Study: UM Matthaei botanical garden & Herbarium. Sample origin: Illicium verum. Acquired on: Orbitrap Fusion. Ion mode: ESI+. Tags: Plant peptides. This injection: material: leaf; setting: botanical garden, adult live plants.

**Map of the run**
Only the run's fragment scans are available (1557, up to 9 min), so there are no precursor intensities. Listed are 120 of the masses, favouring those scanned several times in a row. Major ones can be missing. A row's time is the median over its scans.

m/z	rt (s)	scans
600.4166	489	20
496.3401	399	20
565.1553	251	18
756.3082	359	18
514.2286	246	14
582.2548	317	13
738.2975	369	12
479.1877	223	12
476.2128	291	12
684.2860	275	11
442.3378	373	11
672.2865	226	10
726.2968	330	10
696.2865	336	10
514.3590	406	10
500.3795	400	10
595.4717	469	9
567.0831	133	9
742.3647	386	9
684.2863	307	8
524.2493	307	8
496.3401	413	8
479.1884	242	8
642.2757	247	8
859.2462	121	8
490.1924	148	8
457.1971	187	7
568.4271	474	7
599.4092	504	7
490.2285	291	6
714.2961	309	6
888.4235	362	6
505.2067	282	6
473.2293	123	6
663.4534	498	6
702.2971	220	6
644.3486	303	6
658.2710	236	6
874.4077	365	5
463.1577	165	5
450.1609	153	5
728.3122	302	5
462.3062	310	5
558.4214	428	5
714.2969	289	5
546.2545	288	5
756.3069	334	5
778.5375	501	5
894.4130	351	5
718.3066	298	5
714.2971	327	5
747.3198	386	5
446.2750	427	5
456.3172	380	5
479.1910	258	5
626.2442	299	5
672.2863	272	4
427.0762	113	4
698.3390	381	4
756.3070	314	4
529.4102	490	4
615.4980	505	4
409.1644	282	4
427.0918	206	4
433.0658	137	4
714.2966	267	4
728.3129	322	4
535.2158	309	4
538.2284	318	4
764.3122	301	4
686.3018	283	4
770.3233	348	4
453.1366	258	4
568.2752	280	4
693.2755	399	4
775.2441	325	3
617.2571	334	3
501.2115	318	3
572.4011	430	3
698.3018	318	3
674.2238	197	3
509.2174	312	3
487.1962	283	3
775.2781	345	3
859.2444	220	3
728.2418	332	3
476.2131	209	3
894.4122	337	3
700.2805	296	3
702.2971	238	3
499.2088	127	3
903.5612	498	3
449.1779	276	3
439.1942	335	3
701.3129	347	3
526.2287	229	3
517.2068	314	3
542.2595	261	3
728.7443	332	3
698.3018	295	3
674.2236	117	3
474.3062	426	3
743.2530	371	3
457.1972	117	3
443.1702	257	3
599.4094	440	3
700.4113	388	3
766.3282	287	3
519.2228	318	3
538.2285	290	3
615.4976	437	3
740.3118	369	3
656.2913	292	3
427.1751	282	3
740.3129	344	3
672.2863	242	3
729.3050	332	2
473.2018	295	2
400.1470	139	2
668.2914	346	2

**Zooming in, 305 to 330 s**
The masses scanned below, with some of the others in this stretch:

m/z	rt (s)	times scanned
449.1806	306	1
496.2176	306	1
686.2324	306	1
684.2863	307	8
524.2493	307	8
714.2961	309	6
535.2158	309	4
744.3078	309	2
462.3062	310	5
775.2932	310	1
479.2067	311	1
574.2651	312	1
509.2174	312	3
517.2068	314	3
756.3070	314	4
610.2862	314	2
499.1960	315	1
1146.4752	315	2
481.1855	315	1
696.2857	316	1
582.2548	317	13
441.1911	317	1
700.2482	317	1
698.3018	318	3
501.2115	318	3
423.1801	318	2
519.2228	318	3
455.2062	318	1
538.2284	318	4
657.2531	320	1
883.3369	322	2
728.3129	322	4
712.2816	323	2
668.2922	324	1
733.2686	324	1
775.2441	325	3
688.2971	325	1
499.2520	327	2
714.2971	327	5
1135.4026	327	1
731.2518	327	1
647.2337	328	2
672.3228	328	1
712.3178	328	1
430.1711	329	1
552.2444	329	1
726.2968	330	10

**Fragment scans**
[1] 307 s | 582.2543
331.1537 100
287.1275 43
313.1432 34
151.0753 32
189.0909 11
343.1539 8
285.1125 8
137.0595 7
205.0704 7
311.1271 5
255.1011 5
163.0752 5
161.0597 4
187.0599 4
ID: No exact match. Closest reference: Icariside E4, COc1cc(C2Oc3c(OC)cc(CCCO)cc3C2CO)ccc1OC1OC(C)C(O)C(O)C1O ([M+NH4]+ 524.2490), shifted by +58.0055 (+C2H2O2). (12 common, 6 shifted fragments) Likely C28H36O12, observed as [M+NH4]+. The link is tentative.
Peak formulas, by exact mass:
m/z 151.0753 C9H11O2+
m/z 161.0597 C10H9O2+
m/z 163.0752 C10H11O2+
m/z 187.0599 C8H11O5+
m/z 189.0909 C12H13O2+
m/z 205.0704 C8H13O6+
m/z 255.1011 C16H15O3+
m/z 285.1125 C17H17O4+
m/z 287.1275 C17H19O4+
m/z 311.1271 C19H19O4+
m/z 313.1432 C19H21O4+
m/z 331.1537 C19H23O5+
m/z 343.1539 C20H23O5+

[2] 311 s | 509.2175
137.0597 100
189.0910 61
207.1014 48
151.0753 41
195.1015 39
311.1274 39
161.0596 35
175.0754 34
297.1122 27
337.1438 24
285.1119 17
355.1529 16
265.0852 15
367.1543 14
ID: Likely formula C29H32O8 ([M+H]+, ion C29H33O8+).
Peak formulas, by exact mass:
m/z 151.0753 C9H11O2+
m/z 161.0596 C10H9O2+
m/z 175.0754 C11H11O2+
m/z 189.0910 C12H13O2+
m/z 195.1015 C11H15O3+
m/z 207.1014 C12H15O3+
m/z 265.0852 C17H13O3+
m/z 285.1119 C17H17O4+
m/z 297.1122 C18H17O4+
m/z 311.1274 C19H19O4+ (C10H14O4 lost)
m/z 337.1438 C21H21O4+ (C8H12O4 lost)
m/z 355.1529 C21H23O5+ (C8H10O3 lost)
m/z 367.1543 C22H23O5+ (C7H10O3 lost)

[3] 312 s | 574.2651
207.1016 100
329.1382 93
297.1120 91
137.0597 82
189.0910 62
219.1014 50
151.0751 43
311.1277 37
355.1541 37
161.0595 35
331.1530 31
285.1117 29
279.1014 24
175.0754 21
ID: Likely formula C30H36O10 ([M+NH4]+, ion C30H40NO10+).
Peak formulas, by exact mass:
m/z 151.0751 C9H11O2+
m/z 161.0595 C10H9O2+
m/z 175.0754 C11H11O2+
m/z 189.0910 C12H13O2+
m/z 207.1016 C12H15O3+
m/z 219.1014 C13H15O3+
m/z 279.1014 C18H15O3+
m/z 285.1117 C17H17O4+
m/z 297.1120 C18H17O4+
m/z 311.1277 C19H19O4+
m/z 329.1382 C19H21O5+
m/z 331.1530 C19H23O5+
m/z 355.1541 C21H23O5+
Structure candidates for C30H36O10 [M+NH4]+, most likely first:
COc1cc(C(O)C(CO)Oc2ccc(C3Oc4c(OC)cc(CCCO)cc4C3CO)cc2OC)ccc1O, p=0.38
none of these, p=0.62

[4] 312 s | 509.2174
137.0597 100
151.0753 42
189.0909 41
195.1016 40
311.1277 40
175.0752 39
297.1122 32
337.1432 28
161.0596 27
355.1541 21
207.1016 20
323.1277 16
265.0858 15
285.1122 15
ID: Likely formula C29H32O8 ([M+H]+, ion C29H33O8+).
Peak formulas, by exact mass:
m/z 151.0753 C9H11O2+
m/z 161.0596 C10H9O2+
m/z 175.0752 C11H11O2+
m/z 189.0909 C12H13O2+
m/z 195.1016 C11H15O3+
m/z 207.1016 C12H15O3+
m/z 265.0858 C17H13O3+
m/z 285.1122 C17H17O4+
m/z 297.1122 C18H17O4+
m/z 311.1277 C19H19O4+ (C10H14O4 lost)
m/z 323.1277 C20H19O4+ (C9H14O4 lost)
m/z 337.1432 C21H21O4+ (C8H12O4 lost)
m/z 355.1541 C21H23O5+ (C8H10O3 lost)

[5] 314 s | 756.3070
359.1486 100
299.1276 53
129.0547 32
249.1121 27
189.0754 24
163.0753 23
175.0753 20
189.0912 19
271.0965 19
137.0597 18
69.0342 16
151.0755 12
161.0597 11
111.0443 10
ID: Likely formula C35H46O17 ([M+NH4]+, ion C35H50NO17+).
Peak formulas, by exact mass:
m/z 69.0342 C4H5O+
m/z 111.0443 C6H7O2+
m/z 129.0547 C6H9O3+
m/z 151.0755 C9H11O2+
m/z 161.0597 C10H9O2+
m/z 163.0753 C10H11O2+
m/z 175.0753 C11H11O2+
m/z 189.0754 C8H13O5+
m/z 189.0912 C12H13O2+
m/z 249.1121 C14H17O4+
m/z 271.0965 C16H15O4+
m/z 299.1276 C18H19O4+
m/z 359.1486 C20H23O6+

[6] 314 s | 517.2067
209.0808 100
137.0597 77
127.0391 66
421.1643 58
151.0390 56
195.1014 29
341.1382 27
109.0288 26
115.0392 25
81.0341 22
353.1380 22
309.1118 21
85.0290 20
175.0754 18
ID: The ion is C27H33O10+.
Peak formulas, by exact mass:
m/z 81.0341 C5H5O+
m/z 85.0290 C4H5O2+
m/z 109.0288 C6H5O2+
m/z 115.0392 C5H7O3+
m/z 127.0391 C6H7O3+
m/z 151.0390 C8H7O3+
m/z 175.0754 C11H11O2+
m/z 195.1014 C11H15O3+
m/z 209.0808 C11H13O4+
m/z 309.1118 C19H17O4+
m/z 341.1382 C20H21O5+ (C7H12O5 lost)
m/z 353.1380 C21H21O5+ (C6H12O5 lost)
m/z 421.1643 C25H25O6+

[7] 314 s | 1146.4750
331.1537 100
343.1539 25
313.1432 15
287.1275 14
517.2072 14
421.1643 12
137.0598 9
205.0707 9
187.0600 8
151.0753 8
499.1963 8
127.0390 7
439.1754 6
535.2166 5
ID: Comes out with scan 1, and together they fit one molecule, C28H36O12, as [M+NH4]+ there and [2M+NH4]+ here. The ion is then C56H76NO24+.
Peak formulas, by exact mass:
m/z 127.0390 C6H7O3+
m/z 151.0753 C9H11O2+
m/z 187.0600 C8H11O5+
m/z 205.0707 C8H13O6+
m/z 287.1275 C17H19O4+
m/z 313.1432 C19H21O4+
m/z 331.1537 C19H23O5+
m/z 343.1539 C20H23O5+
m/z 421.1643 C25H25O6+
m/z 439.1754 C25H27O7+
m/z 499.1963 C27H31O9+
m/z 517.2072 C27H33O10+

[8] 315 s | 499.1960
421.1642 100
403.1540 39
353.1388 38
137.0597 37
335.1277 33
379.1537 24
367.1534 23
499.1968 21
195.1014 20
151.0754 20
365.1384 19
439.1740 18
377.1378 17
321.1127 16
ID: The ion is C27H31O9+.
Peak formulas, by exact mass:
m/z 151.0754 C9H11O2+
m/z 195.1014 C11H15O3+
m/z 321.1127 C20H17O4+ (C7H14O5 lost)
m/z 335.1277 C21H19O4+ (C6H12O5 lost)
m/z 353.1388 C21H21O5+ (C6H10O4 lost)
m/z 365.1384 C22H21O5+ (C5H10O4 lost)
m/z 367.1534 C22H23O5+ (C5H8O4 lost)
m/z 377.1378 C23H21O5+ (C4H10O4 lost)
m/z 379.1537 C23H23O5+ (C4H8O4 lost)
m/z 403.1540 C25H23O5+
m/z 421.1642 C25H25O6+ (C2H6O3 lost)
m/z 439.1740 C25H27O7+ (C2H4O2 lost)
m/z 499.1968 C27H31O9+ precursor

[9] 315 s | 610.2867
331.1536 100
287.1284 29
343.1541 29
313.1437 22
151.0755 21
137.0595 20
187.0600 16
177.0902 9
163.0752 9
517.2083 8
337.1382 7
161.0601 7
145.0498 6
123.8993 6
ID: Best ion formula, uncertain: C30H44NO12+. A better scan would help confirm this.
Peak formulas, by exact mass:
m/z 145.0498 C6H9O4+
m/z 151.0755 C9H11O2+
m/z 161.0601 C10H9O2+
m/z 163.0752 C10H11O2+
m/z 177.0902 C11H13O2+
m/z 187.0600 C8H11O5+
m/z 287.1284 C17H19O4+
m/z 313.1437 C19H21O4+
m/z 331.1536 C19H23O5+
m/z 343.1541 C20H23O5+
m/z 517.2083 C27H33O10+

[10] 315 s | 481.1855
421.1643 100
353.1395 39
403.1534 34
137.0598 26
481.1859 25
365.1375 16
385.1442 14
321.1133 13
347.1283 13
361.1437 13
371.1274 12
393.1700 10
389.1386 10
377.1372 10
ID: The ion is C27H29O8+. This ion alone may not settle the call.
Peak formulas, by exact mass:
m/z 321.1133 C20H17O4+ (C7H12O4 lost)
m/z 347.1283 C22H19O4+ (C5H10O4 lost)
m/z 353.1395 C21H21O5+ (C6H8O3 lost)
m/z 361.1437 C23H21O4+ (C4H8O4 lost)
m/z 365.1375 C22H21O5+ (C5H8O3 lost)
m/z 371.1274 C24H19O4+
m/z 377.1372 C23H21O5+ (C4H8O3 lost)
m/z 385.1442 C25H21O4+
m/z 389.1386 C24H21O5+ (C3H8O3 lost)
m/z 393.1700 C24H25O5+ (C3H4O3 lost)
m/z 403.1534 C25H23O5+ (C2H6O3 lost)
m/z 421.1643 C25H25O6+ (C2H4O2 lost)
m/z 481.1859 C27H29O8+ precursor

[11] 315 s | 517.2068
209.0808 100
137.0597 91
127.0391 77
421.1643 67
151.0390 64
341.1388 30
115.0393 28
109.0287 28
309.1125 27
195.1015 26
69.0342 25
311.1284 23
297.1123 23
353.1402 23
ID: The ion is C27H33O10+.
Peak formulas, by exact mass:
m/z 69.0342 C4H5O+
m/z 109.0287 C6H5O2+
m/z 115.0393 C5H7O3+
m/z 127.0391 C6H7O3+
m/z 151.0390 C8H7O3+
m/z 195.1015 C11H15O3+
m/z 209.0808 C11H13O4+
m/z 297.1123 C18H17O4+
m/z 309.1125 C19H17O4+
m/z 311.1284 C19H19O4+
m/z 341.1388 C20H21O5+ (C7H12O5 lost)
m/z 353.1402 C21H21O5+ (C6H12O5 lost)
m/z 421.1643 C25H25O6+

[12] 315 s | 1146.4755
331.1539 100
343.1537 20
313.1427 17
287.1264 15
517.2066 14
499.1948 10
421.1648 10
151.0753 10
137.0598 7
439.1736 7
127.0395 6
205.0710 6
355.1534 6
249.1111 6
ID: Elutes with scan 1, and together they fit one molecule, C28H36O12, as [M+NH4]+ there and [2M+NH4]+ here. That would make the ion C56H76NO24+.
Peak formulas, by exact mass:
m/z 127.0395 C6H7O3+
m/z 151.0753 C9H11O2+
m/z 205.0710 C8H13O6+
m/z 249.1111 C14H17O4+
m/z 287.1264 C17H19O4+
m/z 313.1427 C19H21O4+
m/z 331.1539 C19H23O5+
m/z 343.1537 C20H23O5+
m/z 355.1534 C21H23O5+
m/z 421.1648 C25H25O6+
m/z 439.1736 C25H27O7+
m/z 499.1948 C27H31O9+
m/z 517.2066 C27H33O10+

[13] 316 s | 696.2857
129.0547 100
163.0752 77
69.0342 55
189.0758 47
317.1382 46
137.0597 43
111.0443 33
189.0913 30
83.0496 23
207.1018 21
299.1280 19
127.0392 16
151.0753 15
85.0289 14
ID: Likely formula C33H42O15 ([M+NH4]+, ion C33H46NO15+).
Peak formulas, by exact mass:
m/z 69.0342 C4H5O+
m/z 83.0496 C5H7O+
m/z 85.0289 C4H5O2+
m/z 111.0443 C6H7O2+
m/z 127.0392 C6H7O3+
m/z 129.0547 C6H9O3+
m/z 151.0753 C9H11O2+
m/z 163.0752 C10H11O2+
m/z 189.0758 C8H13O5+
m/z 189.0913 C12H13O2+
m/z 207.1018 C12H15O3+
m/z 299.1280 C18H19O4+
m/z 317.1382 C18H21O5+

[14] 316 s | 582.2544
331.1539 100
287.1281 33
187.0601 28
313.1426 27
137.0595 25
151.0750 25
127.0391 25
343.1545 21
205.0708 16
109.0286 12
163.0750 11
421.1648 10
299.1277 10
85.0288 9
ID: Likely formula C28H36O12 ([M+NH4]+, ion C28H40NO12+). Likely class: 2-arylbenzofuran flavonoids.
Peak formulas, by exact mass:
m/z 85.0288 C4H5O2+
m/z 109.0286 C6H5O2+
m/z 127.0391 C6H7O3+
m/z 151.0750 C9H11O2+
m/z 163.0750 C10H11O2+
m/z 187.0601 C8H11O5+
m/z 205.0708 C8H13O6+
m/z 287.1281 C17H19O4+
m/z 299.1277 C18H19O4+
m/z 313.1426 C19H21O4+
m/z 331.1539 C19H23O5+
m/z 343.1545 C20H23O5+
m/z 421.1648 C25H25O6+
Structure candidates for C28H36O12 [M+NH4]+, most likely first:
COc1cc(C2Oc3c(OC)cc(CCCO)cc3C2COC2OC(COC(C)=O)C(O)C(O)C2O)ccc1O (in silico), p=0.15
none of these, p=0.85

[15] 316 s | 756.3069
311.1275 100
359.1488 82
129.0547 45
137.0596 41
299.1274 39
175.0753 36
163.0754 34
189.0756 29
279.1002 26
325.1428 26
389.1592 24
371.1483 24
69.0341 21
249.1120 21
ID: Likely formula C35H46O17 ([M+NH4]+, ion C35H50NO17+).
Peak formulas, by exact mass:
m/z 69.0341 C4H5O+
m/z 129.0547 C6H9O3+
m/z 163.0754 C10H11O2+
m/z 175.0753 C11H11O2+
m/z 189.0756 C8H13O5+
m/z 249.1120 C14H17O4+
m/z 279.1002 C18H15O3+
m/z 299.1274 C18H19O4+
m/z 311.1275 C19H19O4+
m/z 325.1428 C20H21O4+
m/z 359.1488 C20H23O6+
m/z 371.1483 C21H23O6+
m/z 389.1592 C21H25O7+

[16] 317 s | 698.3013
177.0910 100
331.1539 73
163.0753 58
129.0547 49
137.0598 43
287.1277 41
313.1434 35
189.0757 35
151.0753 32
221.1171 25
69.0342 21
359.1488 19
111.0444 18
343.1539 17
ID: Likely formula C33H44O15 ([M+NH4]+, ion C33H48NO15+).
Peak formulas, by exact mass:
m/z 69.0342 C4H5O+
m/z 111.0444 C6H7O2+
m/z 129.0547 C6H9O3+
m/z 151.0753 C9H11O2+
m/z 163.0753 C10H11O2+
m/z 177.0910 C11H13O2+
m/z 189.0757 C8H13O5+
m/z 221.1171 C13H17O3+
m/z 287.1277 C17H19O4+
m/z 313.1434 C19H21O4+
m/z 331.1539 C19H23O5+
m/z 343.1539 C20H23O5+
m/z 359.1488 C20H23O6+

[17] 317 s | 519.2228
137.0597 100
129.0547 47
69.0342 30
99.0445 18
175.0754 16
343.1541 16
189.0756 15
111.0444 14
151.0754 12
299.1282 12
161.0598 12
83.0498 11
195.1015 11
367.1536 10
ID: Likely formula C27H34O10 ([M+H]+, ion C27H35O10+).
Peak formulas, by exact mass:
m/z 69.0342 C4H5O+
m/z 83.0498 C5H7O+
m/z 99.0445 C5H7O2+
m/z 111.0444 C6H7O2+
m/z 129.0547 C6H9O3+
m/z 151.0754 C9H11O2+
m/z 161.0598 C10H9O2+
m/z 175.0754 C11H11O2+
m/z 189.0756 C8H13O5+
m/z 195.1015 C11H15O3+
m/z 299.1282 C18H19O4+
m/z 343.1541 C20H23O5+ (C7H12O5 lost)
m/z 367.1536 C22H23O5+ (C5H12O5 lost)

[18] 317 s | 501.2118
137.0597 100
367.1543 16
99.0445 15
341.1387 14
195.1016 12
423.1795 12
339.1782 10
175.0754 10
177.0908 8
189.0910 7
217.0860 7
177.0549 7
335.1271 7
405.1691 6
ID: Elutes with scan 17, and the two masses fit one molecule, C27H34O10, as [M+H]+ there and [M+H-H2O]+ here. From this scan alone: By mass alone: 99.0445 C5H7O2+. Tentative formulas, best first: C27H33O9+, score 0.46. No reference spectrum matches.

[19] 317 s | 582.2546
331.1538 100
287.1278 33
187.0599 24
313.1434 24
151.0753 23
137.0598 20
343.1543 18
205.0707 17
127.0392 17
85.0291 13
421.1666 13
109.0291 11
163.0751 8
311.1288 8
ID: Likely formula C28H36O12 ([M+NH4]+, ion C28H40NO12+).
Peak formulas, by exact mass:
m/z 85.0291 C4H5O2+
m/z 109.0291 C6H5O2+
m/z 127.0392 C6H7O3+
m/z 151.0753 C9H11O2+
m/z 163.0751 C10H11O2+
m/z 187.0599 C8H11O5+
m/z 205.0707 C8H13O6+
m/z 287.1278 C17H19O4+
m/z 311.1288 C19H19O4+
m/z 313.1434 C19H21O4+
m/z 331.1538 C19H23O5+
m/z 343.1543 C20H23O5+
m/z 421.1666 C25H25O6+
Structure candidates for C28H36O12 [M+NH4]+, most likely first:
COc1cc(C2Oc3c(OC)cc(CCCO)cc3C2COC2OC(COC(C)=O)C(O)C(O)C2O)ccc1O (in silico), p=0.15
none of these, p=0.85

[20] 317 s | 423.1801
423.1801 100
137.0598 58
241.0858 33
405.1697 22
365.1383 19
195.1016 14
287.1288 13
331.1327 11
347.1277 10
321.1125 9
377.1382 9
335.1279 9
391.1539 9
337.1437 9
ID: The ion is C25H27O6+.
Peak formulas, by exact mass:
m/z 195.1016 C11H15O3+
m/z 241.0858 C15H13O3+ (C10H14O3 lost)
m/z 287.1288 C17H19O4+ (C8H8O2 lost)
m/z 321.1125 C20H17O4+ (C5H10O2 lost)
m/z 331.1327 C22H19O3+ (C3H8O3 lost)
m/z 335.1279 C21H19O4+ (C4H8O2 lost)
m/z 337.1437 C21H21O4+ (C4H6O2 lost)
m/z 347.1277 C22H19O4+ (C3H8O2 lost)
m/z 365.1383 C22H21O5+ (C3H6O lost)
m/z 377.1382 C23H21O5+ (C2H6O lost)
m/z 391.1539 C24H23O5+ (CH4O lost)
m/z 405.1697 C25H25O5+ (H2O lost)
m/z 423.1801 C25H27O6+ precursor

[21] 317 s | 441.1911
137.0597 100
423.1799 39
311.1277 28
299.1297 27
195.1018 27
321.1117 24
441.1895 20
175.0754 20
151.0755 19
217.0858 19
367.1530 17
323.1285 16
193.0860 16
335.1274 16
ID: The ion is C25H29O7+.
Peak formulas, by exact mass:
m/z 151.0755 C9H11O2+
m/z 175.0754 C11H11O2+
m/z 193.0860 C11H13O3+
m/z 195.1018 C11H15O3+
m/z 217.0858 C13H13O3+
m/z 299.1297 C18H19O4+ (C7H10O3 lost)
m/z 311.1277 C19H19O4+ (C6H10O3 lost)
m/z 321.1117 C20H17O4+ (C5H12O3 lost)
m/z 323.1285 C20H19O4+ (C5H10O3 lost)
m/z 335.1274 C21H19O4+ (C4H10O3 lost)
m/z 367.1530 C22H23O5+ (C3H6O2 lost)
m/z 423.1799 C25H27O6+ (H2O lost)
m/z 441.1895 C25H29O7+ precursor

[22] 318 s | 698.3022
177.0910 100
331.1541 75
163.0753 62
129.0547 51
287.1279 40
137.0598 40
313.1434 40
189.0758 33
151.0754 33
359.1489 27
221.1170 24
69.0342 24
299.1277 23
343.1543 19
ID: Likely formula C33H44O15 ([M+NH4]+, ion C33H48NO15+).
Peak formulas, by exact mass:
m/z 69.0342 C4H5O+
m/z 129.0547 C6H9O3+
m/z 151.0754 C9H11O2+
m/z 163.0753 C10H11O2+
m/z 177.0910 C11H13O2+
m/z 189.0758 C8H13O5+
m/z 221.1170 C13H17O3+
m/z 287.1279 C17H19O4+
m/z 299.1277 C18H19O4+
m/z 313.1434 C19H21O4+
m/z 331.1541 C19H23O5+
m/z 343.1543 C20H23O5+
m/z 359.1489 C20H23O6+

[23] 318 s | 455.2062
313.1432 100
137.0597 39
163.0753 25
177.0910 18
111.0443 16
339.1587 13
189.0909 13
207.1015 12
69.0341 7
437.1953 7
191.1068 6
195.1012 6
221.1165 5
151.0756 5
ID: Best ion formula, uncertain: C26H31O7+.
Peak formulas, by exact mass:
m/z 69.0341 C4H5O+
m/z 111.0443 C6H7O2+
m/z 151.0756 C9H11O2+
m/z 163.0753 C10H11O2+
m/z 177.0910 C11H13O2+
m/z 189.0909 C12H13O2+
m/z 191.1068 C12H15O2+
m/z 195.1012 C11H15O3+
m/z 207.1015 C12H15O3+
m/z 221.1165 C13H17O3+
m/z 313.1432 C19H21O4+ (C7H10O3 lost)
m/z 339.1587 C21H23O4+ (C5H8O3 lost)
m/z 437.1953 C26H29O6+ (H2O lost)

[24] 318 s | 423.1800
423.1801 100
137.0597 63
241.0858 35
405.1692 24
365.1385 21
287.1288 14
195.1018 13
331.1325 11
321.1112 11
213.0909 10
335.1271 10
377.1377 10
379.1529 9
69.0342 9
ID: The ion is C25H27O6+.
Peak formulas, by exact mass:
m/z 69.0342 C4H5O+
m/z 195.1018 C11H15O3+
m/z 213.0909 C14H13O2+
m/z 241.0858 C15H13O3+ (C10H14O3 lost)
m/z 287.1288 C17H19O4+ (C8H8O2 lost)
m/z 321.1112 C20H17O4+ (C5H10O2 lost)
m/z 331.1325 C22H19O3+ (C3H8O3 lost)
m/z 335.1271 C21H19O4+ (C4H8O2 lost)
m/z 365.1385 C22H21O5+ (C3H6O lost)
m/z 377.1377 C23H21O5+ (C2H6O lost)
m/z 379.1529 C23H23O5+ (C2H4O lost)
m/z 405.1692 C25H25O5+ (H2O lost)
m/z 423.1801 C25H27O6+ precursor

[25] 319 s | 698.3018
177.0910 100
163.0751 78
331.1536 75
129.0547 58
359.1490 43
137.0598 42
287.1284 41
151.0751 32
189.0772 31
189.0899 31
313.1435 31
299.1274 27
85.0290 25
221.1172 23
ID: Likely formula C33H44O15 ([M+NH4]+, ion C33H48NO15+).
Peak formulas, by exact mass:
m/z 85.0290 C4H5O2+
m/z 129.0547 C6H9O3+
m/z 151.0751 C9H11O2+
m/z 163.0751 C10H11O2+
m/z 177.0910 C11H13O2+
m/z 221.1172 C13H17O3+
m/z 287.1284 C17H19O4+
m/z 299.1274 C18H19O4+
m/z 313.1435 C19H21O4+
m/z 331.1536 C19H23O5+
m/z 359.1490 C20H23O6+

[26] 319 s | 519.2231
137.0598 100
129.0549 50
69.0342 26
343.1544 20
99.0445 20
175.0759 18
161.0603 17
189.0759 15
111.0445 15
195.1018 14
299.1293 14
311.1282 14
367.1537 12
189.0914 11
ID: Likely formula C27H34O10 ([M+H]+, ion C27H35O10+).
Peak formulas, by exact mass:
m/z 69.0342 C4H5O+
m/z 99.0445 C5H7O2+
m/z 111.0445 C6H7O2+
m/z 129.0549 C6H9O3+
m/z 161.0603 C10H9O2+
m/z 175.0759 C11H11O2+
m/z 189.0759 C8H13O5+
m/z 189.0914 C12H13O2+
m/z 195.1018 C11H15O3+
m/z 299.1293 C18H19O4+
m/z 311.1282 C19H19O4+
m/z 343.1544 C20H23O5+ (C7H12O5 lost)
m/z 367.1537 C22H23O5+ (C5H12O5 lost)

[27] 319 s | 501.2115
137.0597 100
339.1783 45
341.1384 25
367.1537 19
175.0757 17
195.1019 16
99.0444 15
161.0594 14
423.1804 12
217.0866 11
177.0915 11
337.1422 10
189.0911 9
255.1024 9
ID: Elutes with scan 17, and together they fit one molecule, C27H34O10, as [M+H]+ there and [M+H-H2O]+ here. So this ion is probably C27H33O9+.
Peak formulas, by exact mass:
m/z 99.0444 C5H7O2+
m/z 161.0594 C10H9O2+
m/z 175.0757 C11H11O2+
m/z 177.0915 C11H13O2+
m/z 189.0911 C12H13O2+
m/z 195.1019 C11H15O3+
m/z 217.0866 C13H13O3+
m/z 255.1024 C16H15O3+
m/z 337.1422 C21H21O4+ (C6H12O5 lost)
m/z 341.1384 C20H21O5+ (C7H12O4 lost)
m/z 367.1537 C22H23O5+ (C5H10O4 lost)
m/z 423.1804 C25H27O6+ (C2H6O3 lost)

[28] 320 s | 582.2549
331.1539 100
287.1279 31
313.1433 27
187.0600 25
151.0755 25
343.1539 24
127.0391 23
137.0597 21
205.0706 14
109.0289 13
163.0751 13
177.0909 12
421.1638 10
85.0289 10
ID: Likely formula C28H36O12 ([M+NH4]+, ion C28H40NO12+). Likely class: 2-arylbenzofuran flavonoids.
Peak formulas, by exact mass:
m/z 85.0289 C4H5O2+
m/z 109.0289 C6H5O2+
m/z 127.0391 C6H7O3+
m/z 151.0755 C9H11O2+
m/z 163.0751 C10H11O2+
m/z 177.0909 C11H13O2+
m/z 187.0600 C8H11O5+
m/z 205.0706 C8H13O6+
m/z 287.1279 C17H19O4+
m/z 313.1433 C19H21O4+
m/z 331.1539 C19H23O5+
m/z 343.1539 C20H23O5+
m/z 421.1638 C25H25O6+
Structure candidates for C28H36O12 [M+NH4]+, most likely first:
COc1cc(C2Oc3c(OC)cc(CCCO)cc3C2COC2OC(COC(C)=O)C(O)C(O)C2O)ccc1O (in silico), p=0.15
none of these, p=0.85

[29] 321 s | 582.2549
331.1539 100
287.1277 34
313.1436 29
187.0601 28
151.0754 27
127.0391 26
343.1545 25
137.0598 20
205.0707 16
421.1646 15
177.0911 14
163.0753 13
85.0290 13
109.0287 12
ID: Likely formula C28H36O12 ([M+NH4]+, ion C28H40NO12+).
Peak formulas, by exact mass:
m/z 85.0290 C4H5O2+
m/z 109.0287 C6H5O2+
m/z 127.0391 C6H7O3+
m/z 151.0754 C9H11O2+
m/z 163.0753 C10H11O2+
m/z 177.0911 C11H13O2+
m/z 187.0601 C8H11O5+
m/z 205.0707 C8H13O6+
m/z 287.1277 C17H19O4+
m/z 313.1436 C19H21O4+
m/z 331.1539 C19H23O5+
m/z 343.1545 C20H23O5+
m/z 421.1646 C25H25O6+
Structure candidates for C28H36O12 [M+NH4]+, most likely first:
COc1cc(C2Oc3c(OC)cc(CCCO)cc3C2COC2OC(COC(C)=O)C(O)C(O)C2O)ccc1O (in silico), p=0.15
none of these, p=0.85

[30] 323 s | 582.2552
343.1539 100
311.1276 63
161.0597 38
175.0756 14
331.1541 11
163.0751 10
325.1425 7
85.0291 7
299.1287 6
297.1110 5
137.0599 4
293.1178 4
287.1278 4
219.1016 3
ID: Likely formula C28H36O12 ([M+NH4]+, ion C28H40NO12+).
Peak formulas, by exact mass:
m/z 85.0291 C4H5O2+
m/z 161.0597 C10H9O2+
m/z 163.0751 C10H11O2+
m/z 175.0756 C11H11O2+
m/z 293.1178 C19H17O3+
m/z 297.1110 C18H17O4+
m/z 299.1287 C18H19O4+
m/z 311.1276 C19H19O4+
m/z 325.1425 C20H21O4+
m/z 331.1541 C19H23O5+
m/z 343.1539 C20H23O5+

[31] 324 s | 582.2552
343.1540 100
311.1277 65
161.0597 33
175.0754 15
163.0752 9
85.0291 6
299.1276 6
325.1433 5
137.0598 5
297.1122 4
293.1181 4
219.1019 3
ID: Likely formula C28H36O12 ([M+NH4]+, ion C28H40NO12+).
Peak formulas, by exact mass:
m/z 85.0291 C4H5O2+
m/z 161.0597 C10H9O2+
m/z 163.0752 C10H11O2+
m/z 175.0754 C11H11O2+
m/z 293.1181 C19H17O3+
m/z 297.1122 C18H17O4+
m/z 299.1276 C18H19O4+
m/z 311.1277 C19H19O4+
m/z 325.1433 C20H21O4+
m/z 343.1540 C20H23O5+

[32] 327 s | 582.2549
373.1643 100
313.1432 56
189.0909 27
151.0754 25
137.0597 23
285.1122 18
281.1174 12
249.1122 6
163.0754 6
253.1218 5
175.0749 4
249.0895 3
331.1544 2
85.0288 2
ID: Likely formula C28H36O12 ([M+NH4]+, ion C28H40NO12+).
Peak formulas, by exact mass:
m/z 151.0754 C9H11O2+
m/z 163.0754 C10H11O2+
m/z 175.0749 C11H11O2+
m/z 189.0909 C12H13O2+
m/z 249.1122 C14H17O4+
m/z 253.1218 C17H17O2+
m/z 281.1174 C18H17O3+
m/z 285.1122 C17H17O4+
m/z 313.1432 C19H21O4+
m/z 373.1643 C21H25O6+
Structure candidates for C28H36O12 [M+NH4]+, most likely first:
COc1cc(C2Oc3c(OC)cc(CCCOC(C)=O)cc3C2COC2OC(CO)C(O)C(O)C2O)ccc1O, p=0.10
none of these, p=0.90

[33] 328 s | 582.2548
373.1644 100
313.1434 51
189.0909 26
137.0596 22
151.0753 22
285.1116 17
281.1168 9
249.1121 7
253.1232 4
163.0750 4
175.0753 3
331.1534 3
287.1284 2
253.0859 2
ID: Likely formula C28H36O12 ([M+NH4]+, ion C28H40NO12+).
Peak formulas, by exact mass:
m/z 151.0753 C9H11O2+
m/z 189.0909 C12H13O2+
m/z 249.1121 C14H17O4+
m/z 253.1232 C17H17O2+
m/z 281.1168 C18H17O3+
m/z 285.1116 C17H17O4+
m/z 313.1434 C19H21O4+
m/z 373.1644 C21H25O6+
Structure candidates for C28H36O12 [M+NH4]+, most likely first:
COc1cc(C2Oc3c(OC)cc(CCCOC(C)=O)cc3C2COC2OC(CO)C(O)C(O)C2O)ccc1O, p=0.10
none of these, p=0.90

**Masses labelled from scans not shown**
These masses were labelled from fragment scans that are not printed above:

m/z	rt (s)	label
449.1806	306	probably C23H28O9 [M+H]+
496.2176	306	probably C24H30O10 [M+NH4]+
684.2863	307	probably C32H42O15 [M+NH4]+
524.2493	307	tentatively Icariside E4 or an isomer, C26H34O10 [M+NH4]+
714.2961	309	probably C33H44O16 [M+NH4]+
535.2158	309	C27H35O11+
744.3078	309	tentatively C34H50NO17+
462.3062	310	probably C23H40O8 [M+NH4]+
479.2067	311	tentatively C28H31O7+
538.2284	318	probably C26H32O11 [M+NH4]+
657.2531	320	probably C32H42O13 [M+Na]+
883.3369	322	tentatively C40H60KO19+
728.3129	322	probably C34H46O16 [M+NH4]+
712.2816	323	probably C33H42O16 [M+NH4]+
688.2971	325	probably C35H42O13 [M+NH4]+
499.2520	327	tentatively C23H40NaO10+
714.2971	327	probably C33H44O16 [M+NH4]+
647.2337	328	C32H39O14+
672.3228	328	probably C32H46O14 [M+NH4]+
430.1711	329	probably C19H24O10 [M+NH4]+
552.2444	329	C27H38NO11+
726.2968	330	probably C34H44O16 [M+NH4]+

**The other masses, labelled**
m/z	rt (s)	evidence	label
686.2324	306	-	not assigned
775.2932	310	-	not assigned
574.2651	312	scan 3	probably C30H36O10 [M+NH4]+
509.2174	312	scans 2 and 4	probably C29H32O8 [M+H]+
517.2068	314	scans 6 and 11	C27H33O10+
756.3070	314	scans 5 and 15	probably C35H46O17 [M+NH4]+
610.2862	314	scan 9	tentatively C30H44NO12+
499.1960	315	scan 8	C27H31O9+
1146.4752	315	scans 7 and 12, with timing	probably [2M+NH4]+ of the molecule that gives 582.2548 (C28H36O12)
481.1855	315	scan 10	probably C27H29O8+
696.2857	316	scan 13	probably C33H42O15 [M+NH4]+
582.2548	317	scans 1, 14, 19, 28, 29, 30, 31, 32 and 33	probably C28H36O12 [M+NH4]+
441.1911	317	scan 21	C25H29O7+
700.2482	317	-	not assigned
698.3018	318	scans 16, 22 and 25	probably C33H44O15 [M+NH4]+
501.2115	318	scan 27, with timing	probably [M+H-H2O]+ of the molecule that gives 519.2228 (C27H34O10)
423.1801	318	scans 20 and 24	C25H27O6+
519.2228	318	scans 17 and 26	probably C27H34O10 [M+H]+
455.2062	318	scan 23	tentatively C26H31O7+
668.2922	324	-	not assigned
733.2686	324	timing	probably [M+Na]+ of the molecule that gives 728.3129 (C34H46O16)
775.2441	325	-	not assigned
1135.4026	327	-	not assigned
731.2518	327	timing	probably [M+Na]+ of the molecule that gives 726.2968 (C34H44O16)
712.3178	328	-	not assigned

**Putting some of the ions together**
- At 317 s, 2 masses probably come from one molecule, C28H36O12: 582.2548 [M+NH4]+ and 1146.4752 [2M+NH4]+.
- At 318 s, 2 masses probably come from one molecule, C27H34O10: 519.2228 [M+H]+ and 501.2115 [M+H-H2O]+.
- At 322 s, 2 masses probably come from one molecule, C34H46O16: 728.3129 [M+NH4]+ and 733.2686 [M+Na]+.
- At 330 s, 2 masses probably come from one molecule, C34H44O16: 726.2968 [M+NH4]+ and 731.2518 [M+Na]+.